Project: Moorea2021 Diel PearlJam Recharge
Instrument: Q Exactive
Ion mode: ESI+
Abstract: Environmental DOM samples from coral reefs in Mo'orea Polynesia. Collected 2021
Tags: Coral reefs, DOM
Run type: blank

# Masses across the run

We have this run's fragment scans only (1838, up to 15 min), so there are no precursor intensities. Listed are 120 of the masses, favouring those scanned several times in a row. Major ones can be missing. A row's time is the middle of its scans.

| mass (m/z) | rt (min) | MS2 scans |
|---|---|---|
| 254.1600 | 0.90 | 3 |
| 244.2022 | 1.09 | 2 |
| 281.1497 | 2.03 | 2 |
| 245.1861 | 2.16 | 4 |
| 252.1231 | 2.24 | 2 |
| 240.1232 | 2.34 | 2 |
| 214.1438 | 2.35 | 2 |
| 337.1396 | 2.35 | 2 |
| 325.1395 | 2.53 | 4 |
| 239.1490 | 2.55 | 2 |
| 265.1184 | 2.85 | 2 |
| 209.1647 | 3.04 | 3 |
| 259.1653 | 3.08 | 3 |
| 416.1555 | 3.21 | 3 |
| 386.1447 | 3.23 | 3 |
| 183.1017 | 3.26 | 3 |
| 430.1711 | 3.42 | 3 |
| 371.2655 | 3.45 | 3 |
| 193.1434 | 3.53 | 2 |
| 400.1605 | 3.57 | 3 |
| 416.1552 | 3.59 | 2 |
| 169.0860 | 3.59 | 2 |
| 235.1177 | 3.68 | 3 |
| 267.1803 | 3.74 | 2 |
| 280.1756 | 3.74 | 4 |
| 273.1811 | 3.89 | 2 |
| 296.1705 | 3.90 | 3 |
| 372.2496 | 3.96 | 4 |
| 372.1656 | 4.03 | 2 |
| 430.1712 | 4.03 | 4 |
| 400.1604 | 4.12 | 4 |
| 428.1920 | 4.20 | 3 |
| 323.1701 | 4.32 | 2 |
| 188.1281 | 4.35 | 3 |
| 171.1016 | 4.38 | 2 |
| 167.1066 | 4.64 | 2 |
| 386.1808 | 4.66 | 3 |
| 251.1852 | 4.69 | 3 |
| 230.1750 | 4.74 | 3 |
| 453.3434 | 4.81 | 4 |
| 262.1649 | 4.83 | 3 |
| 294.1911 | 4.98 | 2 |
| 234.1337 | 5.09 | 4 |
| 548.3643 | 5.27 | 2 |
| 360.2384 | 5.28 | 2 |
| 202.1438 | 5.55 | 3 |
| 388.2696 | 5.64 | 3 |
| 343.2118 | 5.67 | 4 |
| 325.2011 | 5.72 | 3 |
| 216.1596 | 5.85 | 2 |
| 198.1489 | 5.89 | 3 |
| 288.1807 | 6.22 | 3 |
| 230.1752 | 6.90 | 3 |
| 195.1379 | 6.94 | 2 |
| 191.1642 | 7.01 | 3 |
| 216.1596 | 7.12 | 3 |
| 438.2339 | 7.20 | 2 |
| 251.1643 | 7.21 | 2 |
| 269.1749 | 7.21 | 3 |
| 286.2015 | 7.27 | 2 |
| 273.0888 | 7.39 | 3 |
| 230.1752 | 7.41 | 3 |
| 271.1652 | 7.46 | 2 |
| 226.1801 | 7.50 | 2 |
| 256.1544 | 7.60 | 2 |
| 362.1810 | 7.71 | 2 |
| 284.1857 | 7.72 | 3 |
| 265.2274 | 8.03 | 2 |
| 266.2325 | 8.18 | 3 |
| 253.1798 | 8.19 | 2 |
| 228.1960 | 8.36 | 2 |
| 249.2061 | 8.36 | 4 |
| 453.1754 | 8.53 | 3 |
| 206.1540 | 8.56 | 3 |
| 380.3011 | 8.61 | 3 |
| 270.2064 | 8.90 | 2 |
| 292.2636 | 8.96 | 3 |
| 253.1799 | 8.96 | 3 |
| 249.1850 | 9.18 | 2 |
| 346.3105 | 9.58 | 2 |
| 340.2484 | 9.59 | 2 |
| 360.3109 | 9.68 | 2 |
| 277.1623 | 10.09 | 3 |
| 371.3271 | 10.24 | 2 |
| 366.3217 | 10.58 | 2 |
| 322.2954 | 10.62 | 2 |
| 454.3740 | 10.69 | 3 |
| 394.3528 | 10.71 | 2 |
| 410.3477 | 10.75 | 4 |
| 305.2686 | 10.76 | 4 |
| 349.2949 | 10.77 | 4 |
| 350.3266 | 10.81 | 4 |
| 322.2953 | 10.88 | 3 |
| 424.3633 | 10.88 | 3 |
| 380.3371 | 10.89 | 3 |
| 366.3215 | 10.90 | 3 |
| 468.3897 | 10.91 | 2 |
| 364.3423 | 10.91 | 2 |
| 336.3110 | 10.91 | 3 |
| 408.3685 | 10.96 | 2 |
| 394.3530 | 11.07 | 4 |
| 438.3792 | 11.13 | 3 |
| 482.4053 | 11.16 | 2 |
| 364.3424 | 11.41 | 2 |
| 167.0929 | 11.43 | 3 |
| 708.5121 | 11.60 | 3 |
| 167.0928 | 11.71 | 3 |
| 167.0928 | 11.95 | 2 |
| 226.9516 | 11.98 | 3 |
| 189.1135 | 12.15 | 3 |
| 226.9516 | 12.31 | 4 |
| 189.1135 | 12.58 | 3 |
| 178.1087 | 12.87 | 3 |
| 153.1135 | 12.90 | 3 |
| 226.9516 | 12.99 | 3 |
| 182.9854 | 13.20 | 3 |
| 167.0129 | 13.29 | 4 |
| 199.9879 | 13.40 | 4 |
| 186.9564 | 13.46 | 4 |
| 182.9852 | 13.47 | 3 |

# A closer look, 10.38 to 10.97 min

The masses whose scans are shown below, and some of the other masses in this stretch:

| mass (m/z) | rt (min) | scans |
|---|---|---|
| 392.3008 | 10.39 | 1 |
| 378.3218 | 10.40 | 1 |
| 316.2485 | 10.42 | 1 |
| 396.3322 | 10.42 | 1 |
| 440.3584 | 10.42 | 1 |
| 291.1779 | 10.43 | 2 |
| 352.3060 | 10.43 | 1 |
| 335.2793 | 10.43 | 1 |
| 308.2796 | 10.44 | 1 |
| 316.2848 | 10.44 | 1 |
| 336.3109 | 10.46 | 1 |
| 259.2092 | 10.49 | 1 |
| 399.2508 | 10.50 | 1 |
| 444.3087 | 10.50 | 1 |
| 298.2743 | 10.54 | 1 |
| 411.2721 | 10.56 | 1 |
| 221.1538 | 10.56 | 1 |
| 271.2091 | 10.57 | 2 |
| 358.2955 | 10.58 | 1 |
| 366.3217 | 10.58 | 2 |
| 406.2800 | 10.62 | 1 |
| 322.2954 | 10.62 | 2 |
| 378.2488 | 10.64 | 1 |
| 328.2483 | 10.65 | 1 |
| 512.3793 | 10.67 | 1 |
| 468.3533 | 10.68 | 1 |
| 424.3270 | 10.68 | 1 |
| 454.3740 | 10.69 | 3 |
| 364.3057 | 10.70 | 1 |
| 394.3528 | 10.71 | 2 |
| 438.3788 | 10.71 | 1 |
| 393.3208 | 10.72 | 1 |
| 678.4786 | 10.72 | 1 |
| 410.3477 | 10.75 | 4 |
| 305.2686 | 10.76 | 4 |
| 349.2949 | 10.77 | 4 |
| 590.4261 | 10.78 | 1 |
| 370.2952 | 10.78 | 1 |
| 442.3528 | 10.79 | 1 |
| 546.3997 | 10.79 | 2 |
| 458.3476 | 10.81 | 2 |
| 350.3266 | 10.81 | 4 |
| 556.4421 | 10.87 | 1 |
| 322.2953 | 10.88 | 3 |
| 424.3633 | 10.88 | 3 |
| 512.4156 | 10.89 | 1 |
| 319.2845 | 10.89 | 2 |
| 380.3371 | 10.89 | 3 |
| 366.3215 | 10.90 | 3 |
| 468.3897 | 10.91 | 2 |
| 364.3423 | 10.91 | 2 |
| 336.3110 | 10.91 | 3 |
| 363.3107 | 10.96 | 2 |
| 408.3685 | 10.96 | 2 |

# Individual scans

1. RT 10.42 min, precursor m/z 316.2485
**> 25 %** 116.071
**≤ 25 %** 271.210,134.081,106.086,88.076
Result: Ion formula C17H34NO4+; adduct and structure open. Confidence 1.00. Class: Fatty Acyls.
Annotated peaks:
  134.081 = C5H12NO3+
  116.071 = C5H10NO2+
  106.086 = C4H12NO2+
  88.076 = C4H10NO+

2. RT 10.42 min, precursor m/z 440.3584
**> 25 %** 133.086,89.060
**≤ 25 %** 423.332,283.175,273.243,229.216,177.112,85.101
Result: Likely formula C22H46O7 ([M+NH4]+, ion C22H50NO7+). Confidence 1.00.
Annotated peaks:
  423.332 = C22H47O7+
  283.175 = C12H27O7+
  229.216 = C14H29O2+
  177.112 = C8H17O4+
  133.086 = C6H13O3+
  89.060 = C4H9O2+
  85.101 = C6H13+
Structure candidates for C22H46O7 [M+NH4]+, most likely first:
  CCCCCCCCCCOCCOCCOCCOCCOCCOCCO 0.45
  CC(C)CCCCCCCOCCOCCOCCOCCOCCOCCO 0.06
  none of these 0.49

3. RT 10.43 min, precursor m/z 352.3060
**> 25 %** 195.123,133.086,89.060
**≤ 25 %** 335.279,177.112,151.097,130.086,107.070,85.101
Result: Likely formula C18H38O5 ([M+NH4]+, ion C18H42NO5+). Confidence 0.98.
Annotated peaks:
  335.279 = C18H39O5+
  195.123 = C8H19O5+
  151.097 = C6H15O4+
  107.070 = C4H11O3+
  85.101 = C6H13+
Structure candidates for C18H38O5 [M+NH4]+, most likely first:
  2-[2-[2-(2-decoxyethoxy)ethoxy]ethoxy]ethanol, CCCCCCCCCCOCCOCCOCCOCCO 0.37
  2-[2-[2-[2-(8-methylnonoxy)ethoxy]ethoxy]ethoxy]ethanol, CC(C)CCCCCCCOCCOCCOCCOCCO 0.05
  none of these 0.58

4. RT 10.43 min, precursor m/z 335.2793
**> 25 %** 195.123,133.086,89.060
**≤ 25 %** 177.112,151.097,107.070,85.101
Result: Appears at about the same time as scan 3, and the two masses fit one molecule, C18H38O5, as [M+NH4]+ there and [M+H]+ here. So this ion is probably C18H39O5+.
Annotated peaks:
  195.123 = C8H19O5+
  151.097 = C6H15O4+
  107.070 = C4H11O3+
  85.101 = C6H13+

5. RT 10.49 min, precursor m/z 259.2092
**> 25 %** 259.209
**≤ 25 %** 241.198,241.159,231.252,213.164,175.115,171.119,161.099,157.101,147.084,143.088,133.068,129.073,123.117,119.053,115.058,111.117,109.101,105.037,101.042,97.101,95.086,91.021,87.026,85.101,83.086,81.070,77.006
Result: Likely formula C15H30OS ([M+H]+, ion C15H31OS+). Confidence 0.91.
Annotated peaks:
  259.209 = C15H31OS+ (precursor)
  175.115 = C9H19OS+
  161.099 = C8H17OS+
  147.084 = C7H15OS+
  133.068 = C6H13OS+
  129.073 = C7H13S+
  123.117 = C9H15+
  119.053 = C5H11OS+
  115.058 = C6H11S+
  111.117 = C8H15+
  109.101 = C8H13+
  105.037 = C4H9OS+
  101.042 = C5H9S+
  97.101 = C7H13+
  95.086 = C7H11+
  91.021 = C3H7OS+
  87.026 = C4H7S+
  85.101 = C6H13+
  83.086 = C6H11+
  81.070 = C6H9+
  77.006 = C2H5OS+

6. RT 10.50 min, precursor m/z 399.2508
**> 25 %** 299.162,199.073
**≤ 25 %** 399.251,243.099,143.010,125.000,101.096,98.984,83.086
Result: Putatively Tri(butoxyethyl)phosphate (C18H39O7P, [M+H]+): CCCCOCCOP(=O)(OCCOCCCC)OCCOCCCC.
Annotated peaks:
  399.251 = C18H40O7P+ (precursor)
  299.162 = C12H28O6P+ from *OP(=O)(OCCOCCCC)OCCOCCCC
  243.099 = C8H20O6P+
  199.073 = C6H16O5P+
  143.010 = C2H8O5P+
  125.000 = C2H6O4P+
  101.096 = C6H13O+ from *CCOCCCC
  98.984 = H4O4P+
  83.086 = C6H11+

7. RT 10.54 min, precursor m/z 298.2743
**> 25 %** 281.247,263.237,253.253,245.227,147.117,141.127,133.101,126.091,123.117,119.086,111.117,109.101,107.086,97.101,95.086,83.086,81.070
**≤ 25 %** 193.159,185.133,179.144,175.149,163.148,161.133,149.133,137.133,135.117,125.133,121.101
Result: Ion formula C18H36NO2+; adduct and structure open. Confidence 1.00. Class: Fatty Acyls.
Annotated peaks:
  281.247 = C18H33O2+
  263.237 = C18H31O+
  253.253 = C17H33O+
  245.227 = C18H29+
  163.148 = C12H19+
  161.133 = C12H17+
  149.133 = C11H17+
  147.117 = C11H15+
  141.127 = C9H17O+
  137.133 = C10H17+
  135.117 = C10H15+
  133.101 = C10H13+
  126.091 = C7H12NO+
  125.133 = C9H17+
  123.117 = C9H15+
  121.101 = C9H13+
  119.086 = C9H11+
  111.117 = C8H15+
  109.101 = C8H13+
  107.086 = C8H11+
  97.101 = C7H13+
  95.086 = C7H11+
  83.086 = C6H11+
  81.070 = C6H9+

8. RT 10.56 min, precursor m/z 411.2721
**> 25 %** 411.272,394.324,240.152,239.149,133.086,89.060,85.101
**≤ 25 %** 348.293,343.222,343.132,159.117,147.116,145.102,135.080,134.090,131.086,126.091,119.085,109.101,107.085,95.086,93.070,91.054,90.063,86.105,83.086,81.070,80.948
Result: Likely formula C21H40O6 ([M+Na]+, ion C21H40NaO6+). Another ion of the same compound would help confirm this. Confidence 0.92.
Annotated peaks:
  411.272 = C21H40NaO6+ (precursor)
  239.149 = C10H23O6+
  159.117 = C12H15+
  147.116 = C11H15+
  145.102 = C11H13+
  135.080 = C9H11O+
  131.086 = C10H11+
  119.085 = C9H11+
  109.101 = C8H13+
  107.085 = C8H11+
  95.086 = C7H11+
  93.070 = C7H9+
  91.054 = C7H7+
  85.101 = C6H13+
  83.086 = C6H11+
  81.070 = C6H9+

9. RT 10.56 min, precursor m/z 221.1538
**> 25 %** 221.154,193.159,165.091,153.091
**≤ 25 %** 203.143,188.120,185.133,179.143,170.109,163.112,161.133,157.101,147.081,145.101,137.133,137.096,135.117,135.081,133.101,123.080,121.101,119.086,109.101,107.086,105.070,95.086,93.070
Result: Ion formula C14H21O2+; adduct and structure open. Confidence 1.00.
Annotated peaks:
  221.154 = C14H21O2+ (precursor)
  203.143 = C14H19O+
  193.159 = C13H21O+
  185.133 = C14H17+
  179.143 = C12H19O+
  165.091 = C10H13O2+
  163.112 = C11H15O+
  161.133 = C12H17+
  153.091 = C9H13O2+
  147.081 = C10H11O+
  137.133 = C10H17+
  137.096 = C9H13O+
  135.117 = C10H15+
  135.081 = C9H11O+
  133.101 = C10H13+
  123.080 = C8H11O+
  121.101 = C9H13+
  119.086 = C9H11+
  109.101 = C8H13+
  107.086 = C8H11+
  95.086 = C7H11+
  93.070 = C7H9+

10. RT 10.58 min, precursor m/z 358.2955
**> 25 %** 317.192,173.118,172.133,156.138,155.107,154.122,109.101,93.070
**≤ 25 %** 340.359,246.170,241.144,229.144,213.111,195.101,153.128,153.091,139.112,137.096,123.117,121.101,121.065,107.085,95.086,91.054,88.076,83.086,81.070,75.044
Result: Ion formula C20H40NO4+; adduct and structure open. Confidence 0.93.
Annotated peaks:
  246.170 = C12H24NO4+
  229.144 = C12H21O4+
  195.101 = C11H15O3+
  173.118 = C9H17O3+
  172.133 = C9H18NO2+
  156.138 = C9H18NO+
  155.107 = C9H15O2+
  154.122 = C9H16NO+
  153.128 = C10H17O+
  153.091 = C9H13O2+
  139.112 = C9H15O+
  137.096 = C9H13O+
  123.117 = C9H15+
  121.101 = C9H13+
  121.065 = C8H9O+
  109.101 = C8H13+
  107.085 = C8H11+
  95.086 = C7H11+
  93.070 = C7H9+
  91.054 = C7H7+
  88.076 = C4H10NO+
  83.086 = C6H11+
  81.070 = C6H9+
  75.044 = C3H7O2+

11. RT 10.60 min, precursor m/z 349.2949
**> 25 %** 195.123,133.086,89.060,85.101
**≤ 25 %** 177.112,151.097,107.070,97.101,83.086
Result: Ion formula C19H41O5+; adduct and structure open. Confidence 1.00. Class: Organooxygen compounds.
Annotated peaks:
  195.123 = C8H19O5+
  151.097 = C6H15O4+
  107.070 = C4H11O3+
  97.101 = C7H13+
  85.101 = C6H13+

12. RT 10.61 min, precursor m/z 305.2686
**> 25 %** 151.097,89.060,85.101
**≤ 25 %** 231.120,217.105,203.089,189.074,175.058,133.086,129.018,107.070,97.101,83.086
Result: Likely formula C17H36O4 ([M+H]+, ion C17H37O4+). Confidence 0.97.
Annotated peaks:
  151.097 = C6H15O4+
  107.070 = C4H11O3+
  97.101 = C7H13+
  85.101 = C6H13+
  83.086 = C6H11+
Structure candidates for C17H36O4 [M+H]+, most likely first:
  2-[2-(2-undecoxyethoxy)ethoxy]ethanol, CCCCCCCCCCCOCCOCCOCCO 0.27
  none of these 0.73

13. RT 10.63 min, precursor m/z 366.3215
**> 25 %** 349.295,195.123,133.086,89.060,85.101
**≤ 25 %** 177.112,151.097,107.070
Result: Likely formula C19H40O5 ([M+NH4]+, ion C19H44NO5+). Confidence 0.99.
Annotated peaks:
  349.295 = C19H41O5+
  195.123 = C8H19O5+
  151.097 = C6H15O4+
  107.070 = C4H11O3+
  85.101 = C6H13+
Structure candidates for C19H40O5 [M+NH4]+, most likely first:
  2-[2-[2-(2-undecoxyethoxy)ethoxy]ethoxy]ethanol, CCCCCCCCCCCOCCOCCOCCOCCO 0.49
  none of these 0.51

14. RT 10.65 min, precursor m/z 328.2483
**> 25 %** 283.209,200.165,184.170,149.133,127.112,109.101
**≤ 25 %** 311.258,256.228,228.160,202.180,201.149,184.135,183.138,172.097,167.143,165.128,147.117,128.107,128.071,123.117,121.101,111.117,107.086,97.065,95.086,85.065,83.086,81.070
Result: Ion formula C18H34NO4+; adduct and structure open. Confidence 0.96.
Annotated peaks:
  256.228 = C15H30NO2+
  228.160 = C12H22NO3+
  202.180 = C11H24NO2+
  201.149 = C11H21O3+
  200.165 = C11H22NO2+
  184.170 = C11H22NO+
  183.138 = C11H19O2+
  172.097 = C8H14NO3+
  167.143 = C11H19O+
  165.128 = C11H17O+
  149.133 = C11H17+
  147.117 = C11H15+
  128.107 = C7H14NO+
  128.071 = C6H10NO2+
  127.112 = C8H15O+
  123.117 = C9H15+
  121.101 = C9H13+
  111.117 = C8H15+
  109.101 = C8H13+
  107.086 = C8H11+
  97.065 = C6H9O+
  95.086 = C7H11+
  85.065 = C5H9O+
  83.086 = C6H11+
  81.070 = C6H9+

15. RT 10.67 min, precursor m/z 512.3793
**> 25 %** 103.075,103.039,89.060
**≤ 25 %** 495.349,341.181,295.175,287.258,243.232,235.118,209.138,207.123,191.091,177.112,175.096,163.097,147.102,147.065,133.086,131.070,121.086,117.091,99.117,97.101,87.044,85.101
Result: Likely formula C25H50O9 ([M+NH4]+, ion C25H54NO9+). Confidence 0.95.
Annotated peaks:
  341.181 = C14H29O9+
  295.175 = C13H27O7+
  287.258 = C17H35O3+
  243.232 = C15H31O2+
  235.118 = C10H19O6+
  207.123 = C9H19O5+
  177.112 = C8H17O4+
  147.102 = C7H15O3+
  147.065 = C6H11O4+
  133.086 = C6H13O3+
  131.070 = C6H11O3+
  117.091 = C6H13O2+
  103.075 = C5H11O2+
  103.039 = C4H7O3+
  97.101 = C7H13+
  89.060 = C4H9O2+
  87.044 = C4H7O2+
  85.101 = C6H13+
Structure candidates for C25H50O9 [M+NH4]+, most likely first:
  CCCCCCCCCCCOCCOCCOCCOCCOCCOCCOCC(=O)O 0.43
  none of these 0.57

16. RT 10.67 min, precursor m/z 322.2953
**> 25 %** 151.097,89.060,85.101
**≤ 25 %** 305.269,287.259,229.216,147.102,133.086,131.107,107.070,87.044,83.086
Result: Likely formula C17H36O4 ([M+NH4]+, ion C17H40NO4+). Confidence 0.97. Class: Organooxygen compounds.
Annotated peaks:
  305.269 = C17H37O4+
  287.259 = C17H35O3+
  229.216 = C14H29O2+
  151.097 = C6H15O4+
  147.102 = C7H15O3+
  131.107 = C7H15O2+
  87.044 = C4H7O2+
  85.101 = C6H13+
  83.086 = C6H11+
Structure candidates for C17H36O4 [M+NH4]+, most likely first:
  CCCCCCCCCCOCCOCCOCC(C)O (in silico) 0.16
  none of these 0.84

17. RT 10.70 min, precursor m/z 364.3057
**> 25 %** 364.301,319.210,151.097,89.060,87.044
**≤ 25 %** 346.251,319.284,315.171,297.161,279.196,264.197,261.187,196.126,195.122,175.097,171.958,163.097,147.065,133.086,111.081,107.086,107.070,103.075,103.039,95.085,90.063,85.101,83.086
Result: Losses from the precursor: CH3NO to 319.284. Low-mass fragments fit 163.097 C7H15O4+, 151.097 C6H15O4+, 133.086 C6H13O3+, 111.081 C7H11O+, 107.086 C8H11+, 103.075 C5H11O2+, 103.039 C4H7O3+, 95.085 C7H11+, 89.060 C4H9O2+, 87.044 C4H7O2+, 85.101 C6H13+. Commonly read as 133.086 (polyethylene glycol unit), 89.060 (polyethylene glycol unit), though other structures fit.

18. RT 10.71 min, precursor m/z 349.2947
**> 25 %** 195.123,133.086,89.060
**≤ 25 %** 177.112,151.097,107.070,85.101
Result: Ion formula C19H41O5+; adduct and structure open. Confidence 1.00.
Annotated peaks:
  195.123 = C8H19O5+
  151.097 = C6H15O4+
  107.070 = C4H11O3+
  85.101 = C6H13+

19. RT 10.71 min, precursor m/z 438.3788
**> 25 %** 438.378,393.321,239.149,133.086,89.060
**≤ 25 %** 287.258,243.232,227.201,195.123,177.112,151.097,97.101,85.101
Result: Likely formula C23H48O6 ([M+NH4]+, ion C23H52NO6+). Confidence 0.97.
Annotated peaks:
  438.378 = C23H52NO6+ (precursor)
  393.321 = C21H45O6+
  239.149 = C10H23O6+
  227.201 = C14H27O2+
  195.123 = C8H19O5+
  151.097 = C6H15O4+
  85.101 = C6H13+
Structure candidates for C23H48O6 [M+NH4]+, most likely first:
  2-[2-[2-[2-(2-tridecoxyethoxy)ethoxy]ethoxy]ethoxy]ethanol, CCCCCCCCCCCCCOCCOCCOCCOCCOCCO 0.44
  none of these 0.56

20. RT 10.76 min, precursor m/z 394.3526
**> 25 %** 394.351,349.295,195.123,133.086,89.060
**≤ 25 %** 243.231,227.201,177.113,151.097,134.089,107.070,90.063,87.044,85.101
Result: Likely formula C21H44O5 ([M+NH4]+, ion C21H48NO5+). Confidence 0.97.
Annotated peaks:
  394.351 = C21H48NO5+ (precursor)
  349.295 = C19H41O5+
  195.123 = C8H19O5+
  151.097 = C6H15O4+
  107.070 = C4H11O3+
  87.044 = C4H7O2+
  85.101 = C6H13+
Structure candidates for C21H44O5 [M+NH4]+, most likely first:
  2-[2-[2-(2-tridecoxyethoxy)ethoxy]ethoxy]ethanol, CCCCCCCCCCCCCOCCOCCOCCOCCO 0.49
  none of these 0.51

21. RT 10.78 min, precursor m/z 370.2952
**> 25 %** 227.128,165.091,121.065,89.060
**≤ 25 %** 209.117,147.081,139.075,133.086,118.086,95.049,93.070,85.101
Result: Ion formula C21H40NO4+; adduct and structure open. Confidence 1.00.
Annotated peaks:
  227.128 = C12H19O4+
  165.091 = C10H13O2+
  147.081 = C10H11O+
  139.075 = C8H11O2+
  121.065 = C8H9O+
  95.049 = C6H7O+
  93.070 = C7H9+
  85.101 = C6H13+

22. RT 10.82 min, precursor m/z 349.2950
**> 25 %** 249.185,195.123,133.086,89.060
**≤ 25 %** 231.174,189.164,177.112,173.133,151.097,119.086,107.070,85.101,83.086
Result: Likely formula C19H40O5 ([M+H]+, ion C19H41O5+). Confidence 0.95.
Annotated peaks:
  195.123 = C8H19O5+
  189.164 = C14H21+
  173.133 = C13H17+
  151.097 = C6H15O4+
  119.086 = C9H11+
  107.070 = C4H11O3+
  85.101 = C6H13+
  83.086 = C6H11+

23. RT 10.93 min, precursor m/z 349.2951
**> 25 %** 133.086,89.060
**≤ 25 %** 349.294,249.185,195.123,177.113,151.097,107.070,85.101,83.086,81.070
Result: Likely formula C19H40O5 ([M+H]+, ion C19H41O5+). Confidence 0.98.
Annotated peaks:
  349.294 = C19H41O5+ (precursor)
  195.123 = C8H19O5+
  151.097 = C6H15O4+
  107.070 = C4H11O3+
  85.101 = C6H13+

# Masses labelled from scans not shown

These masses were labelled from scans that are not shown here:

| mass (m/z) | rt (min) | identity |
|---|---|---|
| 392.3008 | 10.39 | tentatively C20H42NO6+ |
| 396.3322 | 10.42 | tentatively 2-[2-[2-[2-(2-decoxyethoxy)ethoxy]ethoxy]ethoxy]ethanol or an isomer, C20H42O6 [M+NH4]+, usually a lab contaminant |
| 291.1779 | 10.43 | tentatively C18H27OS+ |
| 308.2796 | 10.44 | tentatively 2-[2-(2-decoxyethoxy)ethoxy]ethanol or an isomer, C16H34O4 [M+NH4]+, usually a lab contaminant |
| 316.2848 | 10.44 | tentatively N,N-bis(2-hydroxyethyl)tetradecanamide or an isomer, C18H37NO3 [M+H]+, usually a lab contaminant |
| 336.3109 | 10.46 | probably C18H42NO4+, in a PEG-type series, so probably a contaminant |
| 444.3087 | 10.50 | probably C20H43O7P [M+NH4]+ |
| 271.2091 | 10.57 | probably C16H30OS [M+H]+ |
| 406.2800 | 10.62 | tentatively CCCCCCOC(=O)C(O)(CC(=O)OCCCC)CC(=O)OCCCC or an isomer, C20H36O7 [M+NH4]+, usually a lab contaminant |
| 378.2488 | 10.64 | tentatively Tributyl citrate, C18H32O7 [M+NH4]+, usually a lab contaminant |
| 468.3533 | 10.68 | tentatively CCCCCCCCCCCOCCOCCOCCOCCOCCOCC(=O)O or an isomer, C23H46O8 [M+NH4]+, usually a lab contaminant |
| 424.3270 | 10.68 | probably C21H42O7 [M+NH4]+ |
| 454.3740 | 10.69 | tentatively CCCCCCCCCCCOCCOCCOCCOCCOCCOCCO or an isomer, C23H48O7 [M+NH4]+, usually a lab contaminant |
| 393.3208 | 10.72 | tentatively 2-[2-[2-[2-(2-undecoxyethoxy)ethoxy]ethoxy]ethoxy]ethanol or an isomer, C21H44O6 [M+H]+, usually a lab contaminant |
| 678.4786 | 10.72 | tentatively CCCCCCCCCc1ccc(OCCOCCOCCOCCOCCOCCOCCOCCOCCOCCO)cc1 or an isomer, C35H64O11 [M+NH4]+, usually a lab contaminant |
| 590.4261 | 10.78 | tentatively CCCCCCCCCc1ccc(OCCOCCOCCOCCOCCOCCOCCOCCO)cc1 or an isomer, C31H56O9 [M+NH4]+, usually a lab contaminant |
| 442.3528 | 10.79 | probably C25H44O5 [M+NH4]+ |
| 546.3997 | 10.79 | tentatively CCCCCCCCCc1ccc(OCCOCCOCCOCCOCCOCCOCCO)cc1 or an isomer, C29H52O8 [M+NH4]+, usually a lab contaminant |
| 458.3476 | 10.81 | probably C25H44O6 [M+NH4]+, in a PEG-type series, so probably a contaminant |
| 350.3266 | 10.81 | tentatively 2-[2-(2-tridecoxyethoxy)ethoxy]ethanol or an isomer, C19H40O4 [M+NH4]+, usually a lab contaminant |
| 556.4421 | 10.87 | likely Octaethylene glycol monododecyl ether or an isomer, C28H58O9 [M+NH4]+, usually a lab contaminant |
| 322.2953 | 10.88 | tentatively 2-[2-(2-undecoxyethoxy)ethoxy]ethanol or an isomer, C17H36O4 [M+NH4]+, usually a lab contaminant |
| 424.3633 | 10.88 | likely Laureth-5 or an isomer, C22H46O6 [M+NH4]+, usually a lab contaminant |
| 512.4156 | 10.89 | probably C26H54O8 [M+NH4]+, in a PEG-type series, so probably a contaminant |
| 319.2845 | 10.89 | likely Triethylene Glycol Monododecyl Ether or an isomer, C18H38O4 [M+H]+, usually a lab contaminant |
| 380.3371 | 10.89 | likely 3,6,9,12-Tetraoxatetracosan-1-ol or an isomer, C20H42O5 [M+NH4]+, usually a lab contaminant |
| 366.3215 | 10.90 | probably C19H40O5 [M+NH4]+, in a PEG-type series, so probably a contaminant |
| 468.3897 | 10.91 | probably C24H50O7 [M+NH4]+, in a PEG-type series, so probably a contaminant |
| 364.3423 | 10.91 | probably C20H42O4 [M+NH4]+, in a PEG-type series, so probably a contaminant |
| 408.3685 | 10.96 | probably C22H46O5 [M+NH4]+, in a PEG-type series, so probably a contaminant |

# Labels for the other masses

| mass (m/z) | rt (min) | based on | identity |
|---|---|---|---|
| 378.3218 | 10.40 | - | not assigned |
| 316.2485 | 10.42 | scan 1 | C17H34NO4+ |
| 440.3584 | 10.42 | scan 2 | probably C22H46O7 [M+NH4]+, in a PEG-type series, so probably a contaminant |
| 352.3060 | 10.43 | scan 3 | probably C18H38O5 [M+NH4]+, in a PEG-type series, so probably a contaminant |
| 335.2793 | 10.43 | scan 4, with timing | probably [M+H]+ of the molecule that gives 352.3060 (C18H38O5), in a PEG-type series, so probably a contaminant |
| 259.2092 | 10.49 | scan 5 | probably C15H30OS [M+H]+ |
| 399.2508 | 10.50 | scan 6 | putatively Tri(butoxyethyl)phosphate, C18H39O7P [M+H]+, usually a lab contaminant |
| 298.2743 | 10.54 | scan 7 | C18H36NO2+ |
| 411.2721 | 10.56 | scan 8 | probably C21H40O6 [M+Na]+ |
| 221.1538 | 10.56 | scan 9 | C14H21O2+ |
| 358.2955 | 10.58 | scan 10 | C20H40NO4+ |
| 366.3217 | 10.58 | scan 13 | probably C19H40O5 [M+NH4]+, in a PEG-type series, so probably a contaminant |
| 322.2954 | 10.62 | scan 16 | probably C17H36O4 [M+NH4]+, in a PEG-type series, so probably a contaminant |
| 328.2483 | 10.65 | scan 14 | C18H34NO4+ |
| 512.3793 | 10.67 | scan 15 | probably C25H50O9 [M+NH4]+ |
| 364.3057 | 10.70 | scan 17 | not assigned |
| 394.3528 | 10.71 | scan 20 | probably C21H44O5 [M+NH4]+, in a PEG-type series, so probably a contaminant |
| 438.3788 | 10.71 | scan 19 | probably C23H48O6 [M+NH4]+, in a PEG-type series, so probably a contaminant |
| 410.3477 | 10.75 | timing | probably [M+NH4]+ of the molecule that gives 393.3208 (C21H44O6), usually a lab contaminant |
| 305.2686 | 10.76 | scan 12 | probably C17H36O4 [M+H]+ |
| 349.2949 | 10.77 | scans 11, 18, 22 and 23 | probably C19H40O5 [M+H]+ |
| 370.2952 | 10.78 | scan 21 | C21H40NO4+, in a PEG-type series, so probably a contaminant |
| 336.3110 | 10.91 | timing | probably [M+NH4]+ of the molecule that gives 319.2845 (likely Triethylene Glycol Monododecyl Ether or an isomer), usually a lab contaminant |
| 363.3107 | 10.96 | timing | probably [M+H]+ of the molecule that gives 380.3371 (likely 3,6,9,12-Tetraoxatetracosan-1-ol or an isomer), usually a lab contaminant |

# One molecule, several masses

- At 10.43 min, 2 masses probably come from one molecule, C18H38O5, in a PEG-type series, so probably a contaminant: 352.3060 [M+NH4]+ and 335.2793 [M+H]+.
- At 10.72 min, 2 masses probably come from one molecule, tentatively 2-[2-[2-[2-(2-undecoxyethoxy)ethoxy]ethoxy]ethoxy]ethanol or an isomer (C21H44O6), usually a lab contaminant: 393.3208 [M+H]+ and 410.3477 [M+NH4]+.
- At 10.89 min, 2 masses probably come from one molecule, likely Triethylene Glycol Monododecyl Ether or an isomer (C18H38O4), usually a lab contaminant: 319.2845 [M+H]+ and 336.3110 [M+NH4]+.
- At 10.89 min, 2 masses probably come from one molecule, likely 3,6,9,12-Tetraoxatetracosan-1-ol or an isomer (C20H42O5), usually a lab contaminant: 380.3371 [M+NH4]+ and 363.3107 [M+H]+.